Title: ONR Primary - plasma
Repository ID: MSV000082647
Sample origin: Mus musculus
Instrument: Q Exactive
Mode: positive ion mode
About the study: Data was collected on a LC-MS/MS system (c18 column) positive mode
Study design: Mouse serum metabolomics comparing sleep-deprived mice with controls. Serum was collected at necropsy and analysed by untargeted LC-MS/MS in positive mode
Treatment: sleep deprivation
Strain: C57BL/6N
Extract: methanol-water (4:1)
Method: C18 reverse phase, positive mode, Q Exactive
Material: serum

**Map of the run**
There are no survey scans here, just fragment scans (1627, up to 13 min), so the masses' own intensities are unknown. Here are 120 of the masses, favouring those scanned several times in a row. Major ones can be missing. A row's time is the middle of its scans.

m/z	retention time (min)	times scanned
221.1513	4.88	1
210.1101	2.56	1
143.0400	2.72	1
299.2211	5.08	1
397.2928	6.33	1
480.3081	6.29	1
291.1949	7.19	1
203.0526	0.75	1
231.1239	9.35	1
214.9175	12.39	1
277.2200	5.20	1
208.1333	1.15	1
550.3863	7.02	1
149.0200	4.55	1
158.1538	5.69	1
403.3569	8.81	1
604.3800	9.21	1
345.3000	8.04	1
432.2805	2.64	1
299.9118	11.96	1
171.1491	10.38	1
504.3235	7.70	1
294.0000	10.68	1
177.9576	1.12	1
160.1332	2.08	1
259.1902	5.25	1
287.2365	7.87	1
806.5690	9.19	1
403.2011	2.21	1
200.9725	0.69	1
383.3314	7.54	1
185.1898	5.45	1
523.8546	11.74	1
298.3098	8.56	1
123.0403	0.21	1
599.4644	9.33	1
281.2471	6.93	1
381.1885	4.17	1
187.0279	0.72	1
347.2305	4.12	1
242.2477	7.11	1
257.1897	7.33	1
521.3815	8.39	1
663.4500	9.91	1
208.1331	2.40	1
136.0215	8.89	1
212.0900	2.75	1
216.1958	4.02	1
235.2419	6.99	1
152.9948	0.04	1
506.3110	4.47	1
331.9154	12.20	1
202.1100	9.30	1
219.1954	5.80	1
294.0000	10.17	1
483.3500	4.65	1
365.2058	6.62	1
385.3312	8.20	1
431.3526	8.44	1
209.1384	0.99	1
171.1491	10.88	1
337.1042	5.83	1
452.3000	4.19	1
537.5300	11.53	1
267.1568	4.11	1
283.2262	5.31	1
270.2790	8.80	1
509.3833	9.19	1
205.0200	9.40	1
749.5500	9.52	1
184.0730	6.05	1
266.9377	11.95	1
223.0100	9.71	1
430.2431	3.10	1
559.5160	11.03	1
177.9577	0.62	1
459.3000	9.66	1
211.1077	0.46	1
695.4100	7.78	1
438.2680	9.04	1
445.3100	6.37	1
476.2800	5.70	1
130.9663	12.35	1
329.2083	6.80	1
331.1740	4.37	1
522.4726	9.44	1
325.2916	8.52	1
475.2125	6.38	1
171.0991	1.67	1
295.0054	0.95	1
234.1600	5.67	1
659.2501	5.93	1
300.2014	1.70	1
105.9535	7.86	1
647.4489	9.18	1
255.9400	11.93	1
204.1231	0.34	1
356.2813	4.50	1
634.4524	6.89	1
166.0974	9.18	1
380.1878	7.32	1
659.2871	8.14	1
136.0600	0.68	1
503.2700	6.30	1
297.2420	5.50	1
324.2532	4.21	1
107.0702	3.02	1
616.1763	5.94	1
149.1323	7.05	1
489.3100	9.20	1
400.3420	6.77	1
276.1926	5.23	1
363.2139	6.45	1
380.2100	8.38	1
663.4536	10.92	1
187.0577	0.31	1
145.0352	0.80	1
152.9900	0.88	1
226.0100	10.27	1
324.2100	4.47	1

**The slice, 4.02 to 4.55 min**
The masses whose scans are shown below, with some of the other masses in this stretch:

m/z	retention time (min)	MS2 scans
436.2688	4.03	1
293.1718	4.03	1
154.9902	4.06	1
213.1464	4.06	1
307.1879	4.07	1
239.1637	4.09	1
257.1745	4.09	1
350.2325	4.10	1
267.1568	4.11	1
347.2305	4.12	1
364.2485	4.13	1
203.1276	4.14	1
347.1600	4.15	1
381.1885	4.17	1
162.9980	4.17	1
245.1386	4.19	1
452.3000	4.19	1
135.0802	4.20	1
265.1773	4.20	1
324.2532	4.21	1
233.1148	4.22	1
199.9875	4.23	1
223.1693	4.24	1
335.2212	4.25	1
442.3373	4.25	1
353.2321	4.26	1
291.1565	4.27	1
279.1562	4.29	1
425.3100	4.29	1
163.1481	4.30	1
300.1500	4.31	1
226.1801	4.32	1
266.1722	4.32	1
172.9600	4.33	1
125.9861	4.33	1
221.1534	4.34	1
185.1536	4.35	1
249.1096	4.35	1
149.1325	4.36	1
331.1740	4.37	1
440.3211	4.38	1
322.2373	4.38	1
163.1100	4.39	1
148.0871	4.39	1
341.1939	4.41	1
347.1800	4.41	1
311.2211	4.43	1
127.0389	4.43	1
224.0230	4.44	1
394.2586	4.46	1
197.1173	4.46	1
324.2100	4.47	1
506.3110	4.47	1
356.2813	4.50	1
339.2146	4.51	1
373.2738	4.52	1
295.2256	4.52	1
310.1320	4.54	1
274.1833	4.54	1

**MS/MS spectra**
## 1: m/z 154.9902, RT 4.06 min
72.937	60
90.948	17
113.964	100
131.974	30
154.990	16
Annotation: Likely inorganic or metal-containing ion.

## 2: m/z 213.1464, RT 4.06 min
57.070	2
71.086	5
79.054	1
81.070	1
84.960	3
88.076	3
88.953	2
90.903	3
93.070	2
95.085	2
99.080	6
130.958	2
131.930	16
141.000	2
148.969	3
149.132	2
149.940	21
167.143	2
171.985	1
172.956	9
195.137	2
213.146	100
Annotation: Likely inorganic or metal-containing ion. This scan alone may not settle the call.

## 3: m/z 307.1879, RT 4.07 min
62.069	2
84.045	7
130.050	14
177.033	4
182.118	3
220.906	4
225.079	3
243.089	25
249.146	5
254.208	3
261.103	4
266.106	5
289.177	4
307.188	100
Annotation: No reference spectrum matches. No confident formula. Losses from the precursor: H2O to 289.177. Low-mass fragments fit 130.050 C5H8NO3+, 84.045 C4H6NO+. Possible markers: 84.045 (glutamate or glutamine fragment).

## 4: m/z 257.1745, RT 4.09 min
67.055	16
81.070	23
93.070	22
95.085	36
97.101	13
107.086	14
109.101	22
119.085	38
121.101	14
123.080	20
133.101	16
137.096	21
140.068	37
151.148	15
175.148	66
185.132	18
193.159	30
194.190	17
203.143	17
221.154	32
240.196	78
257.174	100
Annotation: Ion formula C14H25O4+; adduct and structure open.
Fragment ions:
- m/z 67.055 C5H7+
- m/z 81.070 C6H9+
- m/z 93.070 C7H9+
- m/z 95.085 C7H11+
- m/z 97.101 C7H13+
- m/z 107.086 C8H11+
- m/z 109.101 C8H13+
- m/z 119.085 C9H11+
- m/z 121.101 C9H13+
- m/z 123.080 C8H11O+
- m/z 133.101 C10H13+
- m/z 137.096 C9H13O+
- m/z 151.148 C11H19+
- m/z 175.148 C13H19+
- m/z 185.132 C14H17+
- m/z 193.159 C13H21O+ (loss of CH2O2 + H2O)
- m/z 203.143 C14H19O+ (loss of 3 H2O)
- m/z 221.154 C14H21O2+ (loss of 2 H2O)
- m/z 257.174 C14H25O4+ (precursor)

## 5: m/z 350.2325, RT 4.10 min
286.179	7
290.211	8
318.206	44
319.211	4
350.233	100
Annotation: Likely formula C20H31NO4 ([M+H]+, ion C20H32NO4+).
Fragment ions:
- m/z 290.211 C18H28NO2+ (loss of C2H4O2)
- m/z 318.206 C19H28NO3+ (loss of CH4O)
- m/z 350.233 C20H32NO4+ (precursor)

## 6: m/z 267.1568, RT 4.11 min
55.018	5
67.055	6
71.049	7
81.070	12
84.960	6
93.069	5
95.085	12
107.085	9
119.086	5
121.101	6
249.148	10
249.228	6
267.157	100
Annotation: Tentative composition C13H24NaO4+. This spectrum alone may not be enough to confirm it.
Fragment ions:
- m/z 55.018 C3H3O+
- m/z 67.055 C5H7+
- m/z 71.049 C4H7O+
- m/z 81.070 C6H9+
- m/z 93.069 C7H9+
- m/z 95.085 C7H11+
- m/z 107.085 C8H11+
- m/z 119.086 C9H11+
- m/z 121.101 C9H13+
- m/z 267.157 C13H24NaO4+ (precursor)
Chance of each structure for C13H24O4 [M+Na]+:
- 0.19 Brassylic acid, O=C(O)CCCCCCCCCCCC(=O)O
- 0.03 CC(C)C(O)C1(C)CCC(C(=O)O)C(C)(C)O1
- 0.78 not listed

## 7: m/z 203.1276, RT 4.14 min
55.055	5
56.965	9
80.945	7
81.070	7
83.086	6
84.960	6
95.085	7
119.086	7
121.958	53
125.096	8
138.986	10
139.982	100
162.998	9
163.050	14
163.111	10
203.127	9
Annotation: Tentative composition C10H19O4+. This spectrum alone may not be enough to confirm it. Much of the strong signal is not assigned to this ion.

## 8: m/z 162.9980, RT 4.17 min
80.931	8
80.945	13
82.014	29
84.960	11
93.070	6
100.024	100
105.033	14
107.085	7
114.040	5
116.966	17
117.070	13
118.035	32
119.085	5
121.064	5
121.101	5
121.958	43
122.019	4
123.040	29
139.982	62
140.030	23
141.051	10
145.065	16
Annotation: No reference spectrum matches. No confident formula.

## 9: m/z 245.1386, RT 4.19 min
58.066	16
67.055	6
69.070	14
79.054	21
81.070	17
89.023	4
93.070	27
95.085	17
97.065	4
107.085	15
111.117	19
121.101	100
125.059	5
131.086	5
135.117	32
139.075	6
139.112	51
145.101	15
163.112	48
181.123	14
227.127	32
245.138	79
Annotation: Likely formula C12H20O5 ([M+H]+, ion C12H21O5+).
Fragment ions:
- m/z 67.055 C5H7+
- m/z 69.070 C5H9+
- m/z 79.054 C6H7+
- m/z 81.070 C6H9+
- m/z 89.023 C3H5O3+
- m/z 93.070 C7H9+
- m/z 95.085 C7H11+
- m/z 97.065 C6H9O+
- m/z 107.085 C8H11+
- m/z 111.117 C8H15+
- m/z 121.101 C9H13+
- m/z 125.059 C7H9O2+
- m/z 131.086 C10H11+
- m/z 135.117 C10H15+
- m/z 139.075 C8H11O2+
- m/z 139.112 C9H15O+
- m/z 145.101 C11H13+
- m/z 163.112 C11H15O+
- m/z 181.123 C11H17O2+ (loss of CH2O2 + H2O)
- m/z 227.127 C12H19O4+ (loss of H2O)
- m/z 245.138 C12H21O5+ (precursor)
Chance of each structure for C12H20O5 [M+H]+:
- 0.09 Pandangolide 1a, CC1CCCCCC(O)C(=O)C(O)CC(=O)O1
- 0.05 6-[5-(carboxymethyl)oxolan-2-yl]hexanoic acid, O=C(O)CCCCCC1CCC(CC(=O)O)O1
- 0.03 O=C(O)CCCCCCCC1OC(=O)CC1O
- 0.83 not listed

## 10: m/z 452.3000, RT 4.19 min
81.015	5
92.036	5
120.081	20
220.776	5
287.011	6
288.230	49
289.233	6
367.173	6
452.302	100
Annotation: Tentative composition C25H42NO6+. This scan alone may not settle the call.
Fragment ions:
- m/z 120.081 C8H10N+
- m/z 452.302 C25H42NO6+ (precursor)

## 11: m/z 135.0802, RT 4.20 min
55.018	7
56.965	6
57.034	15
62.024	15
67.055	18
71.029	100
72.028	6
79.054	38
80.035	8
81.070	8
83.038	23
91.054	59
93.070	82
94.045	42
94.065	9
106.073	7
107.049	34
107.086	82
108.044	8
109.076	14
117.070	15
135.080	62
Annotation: Ion formula C9H11O+; adduct and structure open.
Fragment ions:
- m/z 55.018 C3H3O+ (loss of C6H8)
- m/z 57.034 C3H5O+ (loss of C6H6)
- m/z 67.055 C5H7+ (loss of C4H4O)
- m/z 79.054 C6H7+ (loss of C3H4O)
- m/z 81.070 C6H9+ (loss of C3H2O)
- m/z 91.054 C7H7+ (loss of C2H4O)
- m/z 93.070 C7H9+ (loss of C2H2O)
- m/z 107.049 C7H7O+ (loss of C2H4)
- m/z 107.086 C8H11+ (loss of CO)
- m/z 117.070 C9H9+ (loss of H2O)
- m/z 135.080 C9H11O+ (precursor)

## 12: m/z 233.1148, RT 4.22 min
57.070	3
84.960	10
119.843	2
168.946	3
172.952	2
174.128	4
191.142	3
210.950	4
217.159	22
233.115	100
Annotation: Tentative composition C12H18NaO3+. This ion alone may not settle the call.

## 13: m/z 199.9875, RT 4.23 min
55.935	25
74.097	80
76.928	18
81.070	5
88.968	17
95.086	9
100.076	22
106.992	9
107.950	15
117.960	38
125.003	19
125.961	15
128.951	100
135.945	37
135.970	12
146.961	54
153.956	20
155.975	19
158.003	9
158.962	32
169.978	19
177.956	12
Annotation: Likely inorganic or metal-containing ion.

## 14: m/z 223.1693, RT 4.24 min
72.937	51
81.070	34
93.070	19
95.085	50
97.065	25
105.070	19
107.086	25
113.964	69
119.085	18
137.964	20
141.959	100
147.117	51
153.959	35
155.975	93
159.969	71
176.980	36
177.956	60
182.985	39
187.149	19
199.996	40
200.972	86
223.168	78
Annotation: Tentative composition C14H23O2+. Much of the strong signal is not assigned to this ion.

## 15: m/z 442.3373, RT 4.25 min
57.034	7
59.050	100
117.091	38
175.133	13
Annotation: [M+NH4]+ of C21H44O8, probably PPG (7), CC(O)COC(C)COC(C)COC(C)COC(C)COC(C)COC(C)CO. Class: Organooxygen compounds.
Fragment ions:
- m/z 57.034 C3H5O+
- m/z 59.050 C3H7O+
- m/z 117.091 C6H13O2+
- m/z 175.133 C9H19O3+
Chance of each structure for C21H44O8 [M+NH4]+:
- 0.86 PPG (7), CC(O)COC(C)COC(C)COC(C)COC(C)COC(C)COC(C)CO
- 0.03 CC(O)COCC(C)OCC(C)OCC(C)OCC(C)OCC(C)OCC(C)O
- 0.11 not listed

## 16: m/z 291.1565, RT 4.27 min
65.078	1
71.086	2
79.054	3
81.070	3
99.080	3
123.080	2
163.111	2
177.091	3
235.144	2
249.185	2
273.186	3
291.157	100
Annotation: Tentative composition C15H24NaO4+. This ion alone may not settle the call.
Fragment ions:
- m/z 71.086 C5H11+
- m/z 79.054 C6H7+
- m/z 81.070 C6H9+
- m/z 99.080 C6H11O+
- m/z 123.080 C8H11O+
- m/z 163.111 C11H15O+
- m/z 177.091 C11H13O2+
- m/z 291.157 C15H24NaO4+ (precursor)

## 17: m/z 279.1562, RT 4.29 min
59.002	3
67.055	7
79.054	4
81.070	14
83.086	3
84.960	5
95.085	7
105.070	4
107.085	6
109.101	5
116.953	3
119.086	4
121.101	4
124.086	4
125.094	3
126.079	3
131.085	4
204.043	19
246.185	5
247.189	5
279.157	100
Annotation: Likely formula C14H24O4 ([M+Na]+, ion C14H24NaO4+). This scan alone may not settle the call.
Fragment ions:
- m/z 67.055 C5H7+
- m/z 79.054 C6H7+
- m/z 81.070 C6H9+
- m/z 83.086 C6H11+
- m/z 95.085 C7H11+
- m/z 105.070 C8H9+
- m/z 107.085 C8H11+
- m/z 109.101 C8H13+
- m/z 119.086 C9H11+
- m/z 121.101 C9H13+
- m/z 125.094 C6H14NaO+
- m/z 131.085 C10H11+
- m/z 279.157 C14H24NaO4+ (precursor)

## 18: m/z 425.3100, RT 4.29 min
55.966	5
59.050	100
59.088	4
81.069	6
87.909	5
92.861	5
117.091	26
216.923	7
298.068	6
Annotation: Appears at about the same time as scan 15, and together they fit one molecule, C21H44O8, as [M+NH4]+ there and [M+H]+ here. [M+H]+ of C21H44O8, probably PPG (7), CC(O)COC(C)COC(C)COC(C)COC(C)COC(C)COC(C)CO. Class: Organooxygen compounds.
Fragment ions:
- m/z 59.050 C3H7O+
- m/z 81.069 C6H9+
- m/z 117.091 C6H13O2+
Chance of each structure for C21H44O8 [M+H]+:
- 0.79 PPG (7), CC(O)COC(C)COC(C)COC(C)COC(C)COC(C)COC(C)CO
- 0.21 not listed

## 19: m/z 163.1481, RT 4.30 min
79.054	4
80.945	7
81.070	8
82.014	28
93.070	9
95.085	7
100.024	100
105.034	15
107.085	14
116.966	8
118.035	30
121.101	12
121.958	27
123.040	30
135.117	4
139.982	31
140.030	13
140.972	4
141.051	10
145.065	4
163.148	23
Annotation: Ion formula C12H19+; adduct and structure open. Possibly formed in the source. Much of the strong signal is not assigned to this ion.

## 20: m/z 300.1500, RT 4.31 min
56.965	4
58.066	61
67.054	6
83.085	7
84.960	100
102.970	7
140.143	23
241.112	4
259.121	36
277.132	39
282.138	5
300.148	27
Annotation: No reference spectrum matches. No confident formula. Low-mass fragments fit 83.085 C6H11+, 67.054 C5H7+, 58.066 C3H8N+.

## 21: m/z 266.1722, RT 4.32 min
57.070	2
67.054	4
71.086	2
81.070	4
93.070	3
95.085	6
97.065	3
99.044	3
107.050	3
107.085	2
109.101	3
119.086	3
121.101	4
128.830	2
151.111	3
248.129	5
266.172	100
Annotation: Likely formula C13H25NO3 ([M+Na]+, ion C13H25NNaO3+). This ion alone may not settle the call.
Fragment ions:
- m/z 57.070 C4H9+
- m/z 67.054 C5H7+
- m/z 71.086 C5H11+
- m/z 81.070 C6H9+
- m/z 93.070 C7H9+
- m/z 95.085 C7H11+
- m/z 97.065 C6H9O+
- m/z 99.044 C5H7O2+
- m/z 107.050 C7H7O+
- m/z 107.085 C8H11+
- m/z 109.101 C8H13+
- m/z 119.086 C9H11+
- m/z 121.101 C9H13+
- m/z 151.111 C10H15O+
- m/z 266.172 C13H25NNaO3+ (precursor)

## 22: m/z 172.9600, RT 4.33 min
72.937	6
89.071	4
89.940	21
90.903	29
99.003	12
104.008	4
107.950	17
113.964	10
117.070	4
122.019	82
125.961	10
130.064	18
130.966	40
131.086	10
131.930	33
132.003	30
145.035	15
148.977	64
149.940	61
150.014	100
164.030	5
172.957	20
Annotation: Likely inorganic or metal-containing ion.

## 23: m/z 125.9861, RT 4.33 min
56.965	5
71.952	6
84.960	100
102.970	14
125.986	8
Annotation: Probably not a sample metabolite as such: calcium adduct ion, CaC3H4NO2+.

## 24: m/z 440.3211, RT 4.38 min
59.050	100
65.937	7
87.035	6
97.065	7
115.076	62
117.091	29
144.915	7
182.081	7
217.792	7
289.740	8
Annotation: Likely formula C21H42O8 ([M+NH4]+, ion C21H46NO8+).
Fragment ions:
- m/z 59.050 C3H7O+
- m/z 97.065 C6H9O+
- m/z 115.076 C6H11O2+
- m/z 117.091 C6H13O2+
- m/z 182.081 C9H12NO3+
Chance of each structure for C21H42O8 [M+NH4]+:
- 0.10 CC(O)COC(C)COC(C)COC(C)COC(C)COC(C)COCC1CO1 (in silico)
- 0.03 CC(=O)COC(C)COC(C)COC(C)COC(C)COC(C)COC(C)CO (in silico)
- 0.87 not listed

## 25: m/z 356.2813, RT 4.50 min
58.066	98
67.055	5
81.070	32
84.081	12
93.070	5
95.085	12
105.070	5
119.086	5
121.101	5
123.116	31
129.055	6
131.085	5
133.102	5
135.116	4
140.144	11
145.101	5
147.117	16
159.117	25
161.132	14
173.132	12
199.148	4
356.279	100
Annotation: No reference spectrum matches. No confident formula. Low-mass fragments fit 147.117 C11H15+, 145.101 C11H13+, 140.144 C9H18N+, 133.102 C10H13+, 131.085 C10H11+, 129.055 C6H9O3+, 123.116 C9H15+, 121.101 C9H13+, 119.086 C9H11+, 105.070 C8H9+, 95.085 C7H11+, 93.070 C7H9+, 84.081 C5H10N+, 81.070 C6H9+, 58.066 C3H8N+.

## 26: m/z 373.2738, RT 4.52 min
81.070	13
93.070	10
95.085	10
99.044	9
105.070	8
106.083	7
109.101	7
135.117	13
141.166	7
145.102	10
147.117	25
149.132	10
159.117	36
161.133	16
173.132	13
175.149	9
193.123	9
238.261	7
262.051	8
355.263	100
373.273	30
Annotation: Ion formula C24H37O3+; adduct and structure open. Class: Steroids and steroid derivatives.
Fragment ions:
- m/z 81.070 C6H9+
- m/z 93.070 C7H9+
- m/z 95.085 C7H11+
- m/z 99.044 C5H7O2+
- m/z 105.070 C8H9+
- m/z 109.101 C8H13+
- m/z 135.117 C10H15+
- m/z 145.102 C11H13+
- m/z 147.117 C11H15+
- m/z 149.132 C11H17+
- m/z 159.117 C12H15+
- m/z 161.133 C12H17+
- m/z 173.132 C13H17+
- m/z 175.149 C13H19+
- m/z 193.123 C12H17O2+
- m/z 355.263 C24H35O2+ (loss of H2O)
- m/z 373.273 C24H37O3+ (precursor)

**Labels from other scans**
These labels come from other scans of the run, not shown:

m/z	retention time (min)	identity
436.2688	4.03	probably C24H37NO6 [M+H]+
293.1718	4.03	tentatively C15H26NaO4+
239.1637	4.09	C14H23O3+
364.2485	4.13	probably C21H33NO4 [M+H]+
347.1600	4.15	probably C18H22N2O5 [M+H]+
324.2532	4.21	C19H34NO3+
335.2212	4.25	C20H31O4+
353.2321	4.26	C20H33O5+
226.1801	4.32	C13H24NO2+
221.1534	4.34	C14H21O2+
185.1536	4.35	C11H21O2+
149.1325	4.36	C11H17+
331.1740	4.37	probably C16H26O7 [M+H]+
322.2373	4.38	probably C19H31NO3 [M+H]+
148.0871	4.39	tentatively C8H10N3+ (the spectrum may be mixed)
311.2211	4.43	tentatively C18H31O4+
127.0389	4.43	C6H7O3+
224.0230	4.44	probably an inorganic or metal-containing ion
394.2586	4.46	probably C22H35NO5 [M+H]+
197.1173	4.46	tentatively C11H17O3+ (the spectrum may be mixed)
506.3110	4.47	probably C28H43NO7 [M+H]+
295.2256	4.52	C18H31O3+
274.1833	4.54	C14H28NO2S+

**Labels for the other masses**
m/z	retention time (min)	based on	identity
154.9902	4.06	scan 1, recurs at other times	probably an inorganic or metal-containing ion (perhaps background, or a peak's tail)
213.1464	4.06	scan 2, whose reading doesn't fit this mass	not assigned
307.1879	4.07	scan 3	not assigned
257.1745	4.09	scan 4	C14H25O4+
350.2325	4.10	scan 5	probably C20H31NO4 [M+H]+
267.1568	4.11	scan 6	tentatively C13H24NaO4+
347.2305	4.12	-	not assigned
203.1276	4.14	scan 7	tentatively C10H19O4+ (the spectrum may be mixed)
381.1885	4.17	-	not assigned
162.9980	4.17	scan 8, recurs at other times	not assigned (perhaps background, or a peak's tail)
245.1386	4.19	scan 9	probably C12H20O5 [M+H]+
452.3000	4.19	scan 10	tentatively C25H42NO6+
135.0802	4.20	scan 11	C9H11O+
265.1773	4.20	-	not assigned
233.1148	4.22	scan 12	tentatively C12H18NaO3+
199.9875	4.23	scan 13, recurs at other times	probably an inorganic or metal-containing ion (perhaps background, or a peak's tail)
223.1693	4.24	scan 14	tentatively C14H23O2+ (the spectrum may be mixed)
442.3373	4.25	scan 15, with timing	probably [M+NH4]+ of the molecule that gives 425.3100 (likely PPG (7)), usually a lab contaminant
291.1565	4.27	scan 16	tentatively C15H24NaO4+
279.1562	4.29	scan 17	probably C14H24O4 [M+Na]+
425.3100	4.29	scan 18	likely PPG (7), C21H44O8 [M+H]+, usually a lab contaminant
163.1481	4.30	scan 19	probably C12H19+ (the spectrum may be mixed)
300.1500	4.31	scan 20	not assigned
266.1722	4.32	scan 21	probably C13H25NO3 [M+Na]+
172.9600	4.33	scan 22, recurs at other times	probably an inorganic or metal-containing ion (perhaps background, or a peak's tail)
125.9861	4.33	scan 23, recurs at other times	probably a calcium adduct ion (perhaps background, or a peak's tail)
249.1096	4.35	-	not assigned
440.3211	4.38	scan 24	probably C21H42O8 [M+NH4]+
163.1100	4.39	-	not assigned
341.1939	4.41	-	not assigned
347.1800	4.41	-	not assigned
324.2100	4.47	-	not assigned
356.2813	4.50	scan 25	not assigned
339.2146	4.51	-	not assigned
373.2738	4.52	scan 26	C24H37O3+
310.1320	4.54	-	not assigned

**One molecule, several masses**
- At 4.29 min, 2 masses probably come from one molecule, likely PPG (7) (C21H44O8), usually a lab contaminant: 425.3100 [M+H]+ and 442.3373 [M+NH4]+.